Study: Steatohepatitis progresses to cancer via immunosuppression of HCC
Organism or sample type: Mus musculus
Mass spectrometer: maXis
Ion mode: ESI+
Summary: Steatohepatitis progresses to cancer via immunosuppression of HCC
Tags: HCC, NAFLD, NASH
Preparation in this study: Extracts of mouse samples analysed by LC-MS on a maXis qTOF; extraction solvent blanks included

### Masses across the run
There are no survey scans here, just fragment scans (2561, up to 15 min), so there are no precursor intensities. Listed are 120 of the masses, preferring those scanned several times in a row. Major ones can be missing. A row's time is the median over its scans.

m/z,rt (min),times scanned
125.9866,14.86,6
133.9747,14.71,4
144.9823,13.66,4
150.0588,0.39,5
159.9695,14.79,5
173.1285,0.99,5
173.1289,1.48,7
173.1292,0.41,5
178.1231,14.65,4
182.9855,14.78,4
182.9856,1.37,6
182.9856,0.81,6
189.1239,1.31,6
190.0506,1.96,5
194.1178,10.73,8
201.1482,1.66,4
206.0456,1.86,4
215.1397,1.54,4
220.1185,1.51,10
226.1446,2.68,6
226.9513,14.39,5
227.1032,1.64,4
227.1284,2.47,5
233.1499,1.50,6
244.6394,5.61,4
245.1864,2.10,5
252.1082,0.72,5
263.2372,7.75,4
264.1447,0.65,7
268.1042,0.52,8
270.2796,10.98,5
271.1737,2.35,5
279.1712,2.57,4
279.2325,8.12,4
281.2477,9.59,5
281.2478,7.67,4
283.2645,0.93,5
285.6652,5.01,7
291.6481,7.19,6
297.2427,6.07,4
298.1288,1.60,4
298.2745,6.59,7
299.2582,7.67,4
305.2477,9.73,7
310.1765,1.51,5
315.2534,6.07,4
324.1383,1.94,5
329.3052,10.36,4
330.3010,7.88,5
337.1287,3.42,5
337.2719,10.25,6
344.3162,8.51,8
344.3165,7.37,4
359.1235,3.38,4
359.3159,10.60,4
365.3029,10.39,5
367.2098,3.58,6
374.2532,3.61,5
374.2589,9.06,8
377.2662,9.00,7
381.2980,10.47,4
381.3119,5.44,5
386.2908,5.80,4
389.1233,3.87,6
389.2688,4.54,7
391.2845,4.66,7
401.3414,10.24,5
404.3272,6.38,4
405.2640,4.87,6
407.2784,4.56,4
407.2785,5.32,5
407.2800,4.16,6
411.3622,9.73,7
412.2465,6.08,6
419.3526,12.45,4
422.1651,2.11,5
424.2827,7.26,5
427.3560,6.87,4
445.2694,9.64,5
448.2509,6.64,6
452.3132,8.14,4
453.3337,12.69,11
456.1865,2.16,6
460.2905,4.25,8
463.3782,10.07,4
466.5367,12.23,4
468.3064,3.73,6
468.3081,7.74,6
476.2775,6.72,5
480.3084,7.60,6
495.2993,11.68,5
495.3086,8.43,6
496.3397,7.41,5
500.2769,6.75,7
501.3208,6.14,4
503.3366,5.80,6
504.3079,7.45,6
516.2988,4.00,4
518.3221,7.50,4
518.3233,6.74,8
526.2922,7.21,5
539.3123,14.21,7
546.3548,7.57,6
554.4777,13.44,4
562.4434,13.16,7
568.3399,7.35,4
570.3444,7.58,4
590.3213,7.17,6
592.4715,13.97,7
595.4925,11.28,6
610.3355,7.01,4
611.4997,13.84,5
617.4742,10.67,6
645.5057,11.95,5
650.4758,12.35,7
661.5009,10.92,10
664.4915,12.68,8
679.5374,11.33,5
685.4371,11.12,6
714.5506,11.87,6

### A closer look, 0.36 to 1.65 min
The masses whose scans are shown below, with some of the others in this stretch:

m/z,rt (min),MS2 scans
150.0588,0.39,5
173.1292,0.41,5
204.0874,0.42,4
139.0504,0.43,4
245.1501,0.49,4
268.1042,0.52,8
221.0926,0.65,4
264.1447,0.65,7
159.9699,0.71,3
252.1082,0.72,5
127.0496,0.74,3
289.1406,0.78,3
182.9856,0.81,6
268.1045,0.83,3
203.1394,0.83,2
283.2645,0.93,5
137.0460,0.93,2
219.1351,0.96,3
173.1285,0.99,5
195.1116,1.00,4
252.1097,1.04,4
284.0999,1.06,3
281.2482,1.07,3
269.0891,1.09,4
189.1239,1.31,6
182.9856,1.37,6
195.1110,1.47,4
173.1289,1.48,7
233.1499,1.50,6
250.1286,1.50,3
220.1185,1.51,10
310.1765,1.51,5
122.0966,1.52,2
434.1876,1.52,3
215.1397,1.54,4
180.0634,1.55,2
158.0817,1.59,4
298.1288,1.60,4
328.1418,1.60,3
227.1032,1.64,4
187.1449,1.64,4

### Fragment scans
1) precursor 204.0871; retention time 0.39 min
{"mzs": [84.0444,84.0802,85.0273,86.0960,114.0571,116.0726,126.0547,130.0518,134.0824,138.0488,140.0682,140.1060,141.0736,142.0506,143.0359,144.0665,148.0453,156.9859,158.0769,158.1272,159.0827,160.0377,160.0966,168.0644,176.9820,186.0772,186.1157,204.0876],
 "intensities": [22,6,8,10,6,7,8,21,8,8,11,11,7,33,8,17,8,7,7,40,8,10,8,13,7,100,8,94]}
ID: Composition C8H14NO5+; not identified further. Confidence 0.99.
Fragment ions:
- 204.0876 precursor
- 186.0772 C8H12NO4+
- 160.0966 C7H14NO3+
- 144.0665 C6H10NO3+
- 142.0506 C6H8NO3+
- 134.0824 C5H12NO3+
- 126.0547 C6H8NO2+
- 86.0960 C5H12N+
- 84.0802 C5H10N+
- 84.0444 C4H6NO+

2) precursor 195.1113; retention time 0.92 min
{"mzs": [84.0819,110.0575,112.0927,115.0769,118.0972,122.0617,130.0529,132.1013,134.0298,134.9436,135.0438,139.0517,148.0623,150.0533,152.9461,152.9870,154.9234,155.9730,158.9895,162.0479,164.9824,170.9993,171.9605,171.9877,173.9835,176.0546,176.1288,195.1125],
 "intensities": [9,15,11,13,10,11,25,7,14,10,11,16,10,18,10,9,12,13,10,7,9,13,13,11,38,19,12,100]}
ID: Precursor loses C2H7N to 150.0533. Fragments with one fitting formula: 118.0972 C4H12N3O+, 84.0819 C5H10N+.

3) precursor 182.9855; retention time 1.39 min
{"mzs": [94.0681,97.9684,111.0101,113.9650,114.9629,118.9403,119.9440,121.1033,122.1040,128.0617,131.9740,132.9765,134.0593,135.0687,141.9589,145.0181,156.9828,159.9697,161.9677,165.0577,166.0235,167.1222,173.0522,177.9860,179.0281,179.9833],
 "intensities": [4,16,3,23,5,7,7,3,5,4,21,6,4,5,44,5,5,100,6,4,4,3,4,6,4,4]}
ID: Reads as inorganic or metal-containing ion. Confidence 0.80.

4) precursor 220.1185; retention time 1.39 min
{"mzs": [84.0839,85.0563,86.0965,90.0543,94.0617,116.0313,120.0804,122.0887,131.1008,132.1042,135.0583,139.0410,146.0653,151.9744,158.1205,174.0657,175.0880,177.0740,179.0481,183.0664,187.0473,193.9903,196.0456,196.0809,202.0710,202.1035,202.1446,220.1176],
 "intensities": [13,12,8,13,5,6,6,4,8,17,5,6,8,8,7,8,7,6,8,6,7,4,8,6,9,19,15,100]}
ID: Composition C9H18NO5+; not identified further. A better scan would help confirm this.

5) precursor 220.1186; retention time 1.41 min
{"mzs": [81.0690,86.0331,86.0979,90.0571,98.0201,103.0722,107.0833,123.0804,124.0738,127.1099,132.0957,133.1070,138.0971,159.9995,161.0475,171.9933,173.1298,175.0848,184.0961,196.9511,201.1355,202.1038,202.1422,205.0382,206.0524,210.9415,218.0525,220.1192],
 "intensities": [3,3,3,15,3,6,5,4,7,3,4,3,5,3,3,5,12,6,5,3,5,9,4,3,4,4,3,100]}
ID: Tentative composition C9H18NO5+.

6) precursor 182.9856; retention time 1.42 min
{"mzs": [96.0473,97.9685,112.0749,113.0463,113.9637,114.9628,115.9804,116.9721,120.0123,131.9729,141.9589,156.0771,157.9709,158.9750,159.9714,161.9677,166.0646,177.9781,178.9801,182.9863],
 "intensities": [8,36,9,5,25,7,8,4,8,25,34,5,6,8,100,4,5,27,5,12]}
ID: Reads as inorganic or metal-containing ion. Confidence 0.80.

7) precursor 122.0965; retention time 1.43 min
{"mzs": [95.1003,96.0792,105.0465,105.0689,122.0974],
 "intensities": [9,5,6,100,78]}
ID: Composition C8H12N+; not identified further.

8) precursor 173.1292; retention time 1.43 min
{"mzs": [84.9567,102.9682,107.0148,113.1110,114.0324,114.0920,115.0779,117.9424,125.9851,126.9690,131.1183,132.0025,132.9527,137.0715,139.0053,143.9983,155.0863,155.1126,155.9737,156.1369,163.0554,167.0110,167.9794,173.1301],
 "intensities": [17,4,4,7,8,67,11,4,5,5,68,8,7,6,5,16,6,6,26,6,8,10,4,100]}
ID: Tentative composition C8H17N2O2+. Confidence 0.79.
Fragment ions:
- 173.1301 precursor
- 131.1183 C6H15N2O+
- 114.0920 C6H12NO+

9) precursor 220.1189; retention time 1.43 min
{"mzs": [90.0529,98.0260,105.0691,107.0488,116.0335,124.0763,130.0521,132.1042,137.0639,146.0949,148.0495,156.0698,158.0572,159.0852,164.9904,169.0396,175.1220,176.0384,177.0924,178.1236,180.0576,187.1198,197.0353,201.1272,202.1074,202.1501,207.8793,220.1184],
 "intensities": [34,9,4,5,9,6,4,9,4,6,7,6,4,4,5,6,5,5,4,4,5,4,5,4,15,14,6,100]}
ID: Tentative composition C9H18NO5+.

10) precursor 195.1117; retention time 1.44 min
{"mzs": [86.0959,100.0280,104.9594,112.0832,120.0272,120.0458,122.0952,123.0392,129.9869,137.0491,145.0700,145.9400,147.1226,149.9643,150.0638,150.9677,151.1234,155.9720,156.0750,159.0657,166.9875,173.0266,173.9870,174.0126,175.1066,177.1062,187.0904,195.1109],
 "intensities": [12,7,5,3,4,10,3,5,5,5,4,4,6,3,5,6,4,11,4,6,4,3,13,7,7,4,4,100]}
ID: Precursor loses HF to 175.1066, CO2 to 151.1234. Fragments with one fitting formula: 151.1234 C9H15N2+, 86.0959 C5H12N+.

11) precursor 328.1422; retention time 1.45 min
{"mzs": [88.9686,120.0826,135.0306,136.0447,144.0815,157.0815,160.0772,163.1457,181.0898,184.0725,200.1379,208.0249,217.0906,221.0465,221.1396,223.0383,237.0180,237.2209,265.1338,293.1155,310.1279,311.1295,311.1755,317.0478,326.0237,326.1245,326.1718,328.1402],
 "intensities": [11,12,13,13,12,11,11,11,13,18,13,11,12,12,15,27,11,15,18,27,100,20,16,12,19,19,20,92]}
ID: Fragments with one fitting formula: 144.0815 C10H10N+.

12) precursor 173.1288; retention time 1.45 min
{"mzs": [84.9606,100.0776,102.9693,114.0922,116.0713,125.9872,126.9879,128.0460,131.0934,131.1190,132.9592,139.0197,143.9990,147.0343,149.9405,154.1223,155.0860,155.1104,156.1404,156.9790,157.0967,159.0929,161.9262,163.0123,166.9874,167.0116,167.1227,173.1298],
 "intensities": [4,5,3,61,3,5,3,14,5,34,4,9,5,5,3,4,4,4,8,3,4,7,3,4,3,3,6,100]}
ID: Likely formula C8H16N2O2 ([M+H]+, ion C8H17N2O2+). Confidence 0.85.
Fragment ions:
- 173.1298 precursor
- 157.0967 C7H13N2O2+
- 131.1190 C6H15N2O+
- 116.0713 C5H10NO2+
- 114.0922 C6H12NO+

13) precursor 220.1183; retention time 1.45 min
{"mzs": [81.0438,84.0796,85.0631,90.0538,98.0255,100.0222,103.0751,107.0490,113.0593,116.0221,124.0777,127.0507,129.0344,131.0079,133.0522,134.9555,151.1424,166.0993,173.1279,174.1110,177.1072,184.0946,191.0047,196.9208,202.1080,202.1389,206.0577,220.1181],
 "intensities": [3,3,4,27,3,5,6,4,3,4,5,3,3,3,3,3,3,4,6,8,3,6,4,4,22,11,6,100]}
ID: Composition C9H18NO5+; not identified further.

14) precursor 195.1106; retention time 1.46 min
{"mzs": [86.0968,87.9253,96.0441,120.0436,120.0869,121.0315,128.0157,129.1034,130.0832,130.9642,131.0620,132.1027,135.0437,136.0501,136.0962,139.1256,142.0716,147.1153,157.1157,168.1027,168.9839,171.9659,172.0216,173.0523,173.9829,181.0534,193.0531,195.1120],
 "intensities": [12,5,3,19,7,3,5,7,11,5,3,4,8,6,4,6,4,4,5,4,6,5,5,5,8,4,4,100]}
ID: Appears at about the same time as scan 12, and the two masses fit one molecule, C8H16N2O2, as [M+H]+ there and [M+Na]+ here. That would make the ion C8H16N2NaO2+.

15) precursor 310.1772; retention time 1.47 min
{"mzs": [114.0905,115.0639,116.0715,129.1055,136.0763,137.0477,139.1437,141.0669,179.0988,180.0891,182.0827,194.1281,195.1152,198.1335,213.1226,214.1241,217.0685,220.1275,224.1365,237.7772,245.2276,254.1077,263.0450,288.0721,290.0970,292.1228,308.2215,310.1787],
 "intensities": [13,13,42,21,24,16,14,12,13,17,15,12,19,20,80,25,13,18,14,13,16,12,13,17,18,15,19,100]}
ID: Tentative composition C15H24N3O4+. A better scan would help confirm this.

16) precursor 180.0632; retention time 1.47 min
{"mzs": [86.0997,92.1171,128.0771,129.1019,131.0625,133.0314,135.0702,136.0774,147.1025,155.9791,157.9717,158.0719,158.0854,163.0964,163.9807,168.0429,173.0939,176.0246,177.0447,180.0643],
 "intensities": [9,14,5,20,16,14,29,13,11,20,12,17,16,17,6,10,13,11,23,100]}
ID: Composition C7H11NNaO3+; not identified further. This ion alone may not settle the call. Much of the strong signal is not assigned to this ion.

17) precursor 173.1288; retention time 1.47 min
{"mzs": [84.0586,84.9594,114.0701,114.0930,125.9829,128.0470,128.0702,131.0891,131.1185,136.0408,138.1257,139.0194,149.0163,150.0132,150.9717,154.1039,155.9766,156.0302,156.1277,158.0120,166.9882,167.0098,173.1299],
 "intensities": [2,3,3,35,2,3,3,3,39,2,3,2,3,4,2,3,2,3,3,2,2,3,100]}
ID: Likely formula C8H16N2O2 ([M+H]+, ion C8H17N2O2+). A better scan would help confirm this. Confidence 0.79.
Fragment ions:
- 173.1299 precursor
- 131.1185 C6H15N2O+
- 128.0702 C6H10NO2+

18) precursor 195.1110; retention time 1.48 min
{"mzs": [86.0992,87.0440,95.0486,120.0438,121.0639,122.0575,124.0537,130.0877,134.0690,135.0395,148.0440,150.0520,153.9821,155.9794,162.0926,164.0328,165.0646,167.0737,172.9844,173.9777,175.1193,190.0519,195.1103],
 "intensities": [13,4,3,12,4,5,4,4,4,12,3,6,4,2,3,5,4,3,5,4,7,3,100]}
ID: Appears at about the same time as scan 12, and the two masses fit one molecule, C8H16N2O2, as [M+H]+ there and [M+Na]+ here. So this ion is probably C8H16N2NaO2+.

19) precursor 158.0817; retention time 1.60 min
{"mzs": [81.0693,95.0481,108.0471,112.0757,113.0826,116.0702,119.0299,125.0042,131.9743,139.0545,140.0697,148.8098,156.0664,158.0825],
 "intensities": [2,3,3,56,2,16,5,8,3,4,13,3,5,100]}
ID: [M+H]+ of C7H11NO3, probably N-acetylproline, CC(=O)N1CCCC1C(=O)O. Confidence 0.86. Likely class: Carboxylic acids and derivatives. A better scan would help confirm this.
Fragment ions:
- 158.0825 precursor
- 116.0702 C5H10NO2+
- 112.0757 C6H10NO+
Possible structures for C7H11NO3 [M+H]+ (probability):
- N-acetylproline, CC(=O)N1CCCC1C(=O)O: 86%
- not listed: 14%

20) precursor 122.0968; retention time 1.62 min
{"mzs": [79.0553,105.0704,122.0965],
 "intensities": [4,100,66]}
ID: Composition C8H12N+; not identified further. Confidence 1.00. Likely class: Benzene and substituted derivatives.
Fragment ions:
- 122.0965 precursor
- 105.0704 C8H9+
- 79.0553 C6H7+

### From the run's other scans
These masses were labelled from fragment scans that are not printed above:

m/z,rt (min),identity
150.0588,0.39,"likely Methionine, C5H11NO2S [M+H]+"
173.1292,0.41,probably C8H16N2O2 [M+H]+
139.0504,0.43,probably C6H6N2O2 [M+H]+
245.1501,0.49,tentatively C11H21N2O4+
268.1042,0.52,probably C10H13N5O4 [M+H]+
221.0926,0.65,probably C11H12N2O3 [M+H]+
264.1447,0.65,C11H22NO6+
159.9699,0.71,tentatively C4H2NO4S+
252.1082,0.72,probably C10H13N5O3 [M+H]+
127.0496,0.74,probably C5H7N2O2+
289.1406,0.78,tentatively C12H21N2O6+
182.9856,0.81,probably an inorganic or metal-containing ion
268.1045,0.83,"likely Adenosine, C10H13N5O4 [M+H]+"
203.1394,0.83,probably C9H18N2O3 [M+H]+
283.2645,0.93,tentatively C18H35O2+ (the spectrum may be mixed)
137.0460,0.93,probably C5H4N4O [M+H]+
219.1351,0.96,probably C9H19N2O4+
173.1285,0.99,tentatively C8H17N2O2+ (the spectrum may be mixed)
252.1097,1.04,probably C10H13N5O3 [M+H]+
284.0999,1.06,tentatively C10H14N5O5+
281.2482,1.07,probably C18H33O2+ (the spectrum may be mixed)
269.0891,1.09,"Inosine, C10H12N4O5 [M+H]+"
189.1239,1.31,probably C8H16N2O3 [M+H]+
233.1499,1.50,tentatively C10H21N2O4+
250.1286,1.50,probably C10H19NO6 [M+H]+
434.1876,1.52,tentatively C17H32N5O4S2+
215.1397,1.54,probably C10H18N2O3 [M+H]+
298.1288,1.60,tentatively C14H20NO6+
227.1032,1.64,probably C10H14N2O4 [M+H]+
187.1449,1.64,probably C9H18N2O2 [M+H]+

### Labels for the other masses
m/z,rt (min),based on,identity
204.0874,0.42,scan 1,C8H14NO5+
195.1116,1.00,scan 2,not assigned
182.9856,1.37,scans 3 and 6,probably an inorganic or metal-containing ion
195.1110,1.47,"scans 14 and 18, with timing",probably [M+Na]+ of the molecule that gives 173.1289 (C8H16N2O2)
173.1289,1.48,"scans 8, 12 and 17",probably C8H16N2O2 [M+H]+
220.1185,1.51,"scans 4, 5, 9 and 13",probably C9H18NO5+
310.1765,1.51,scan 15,tentatively C15H24N3O4+
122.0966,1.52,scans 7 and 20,probably C8H12N+
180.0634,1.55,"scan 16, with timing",probably [M+Na]+ of the molecule that gives 158.0817 (likely N-acetylproline)
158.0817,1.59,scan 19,"likely N-acetylproline, C7H11NO3 [M+H]+"
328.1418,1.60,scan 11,not assigned

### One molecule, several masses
- At 1.48 min, 2 masses probably come from one molecule, C8H16N2O2: 173.1289 [M+H]+ and 195.1110 [M+Na]+.
- At 1.59 min, 2 masses probably come from one molecule, likely N-acetylproline (C7H11NO3): 158.0817 [M+H]+ and 180.0634 [M+Na]+.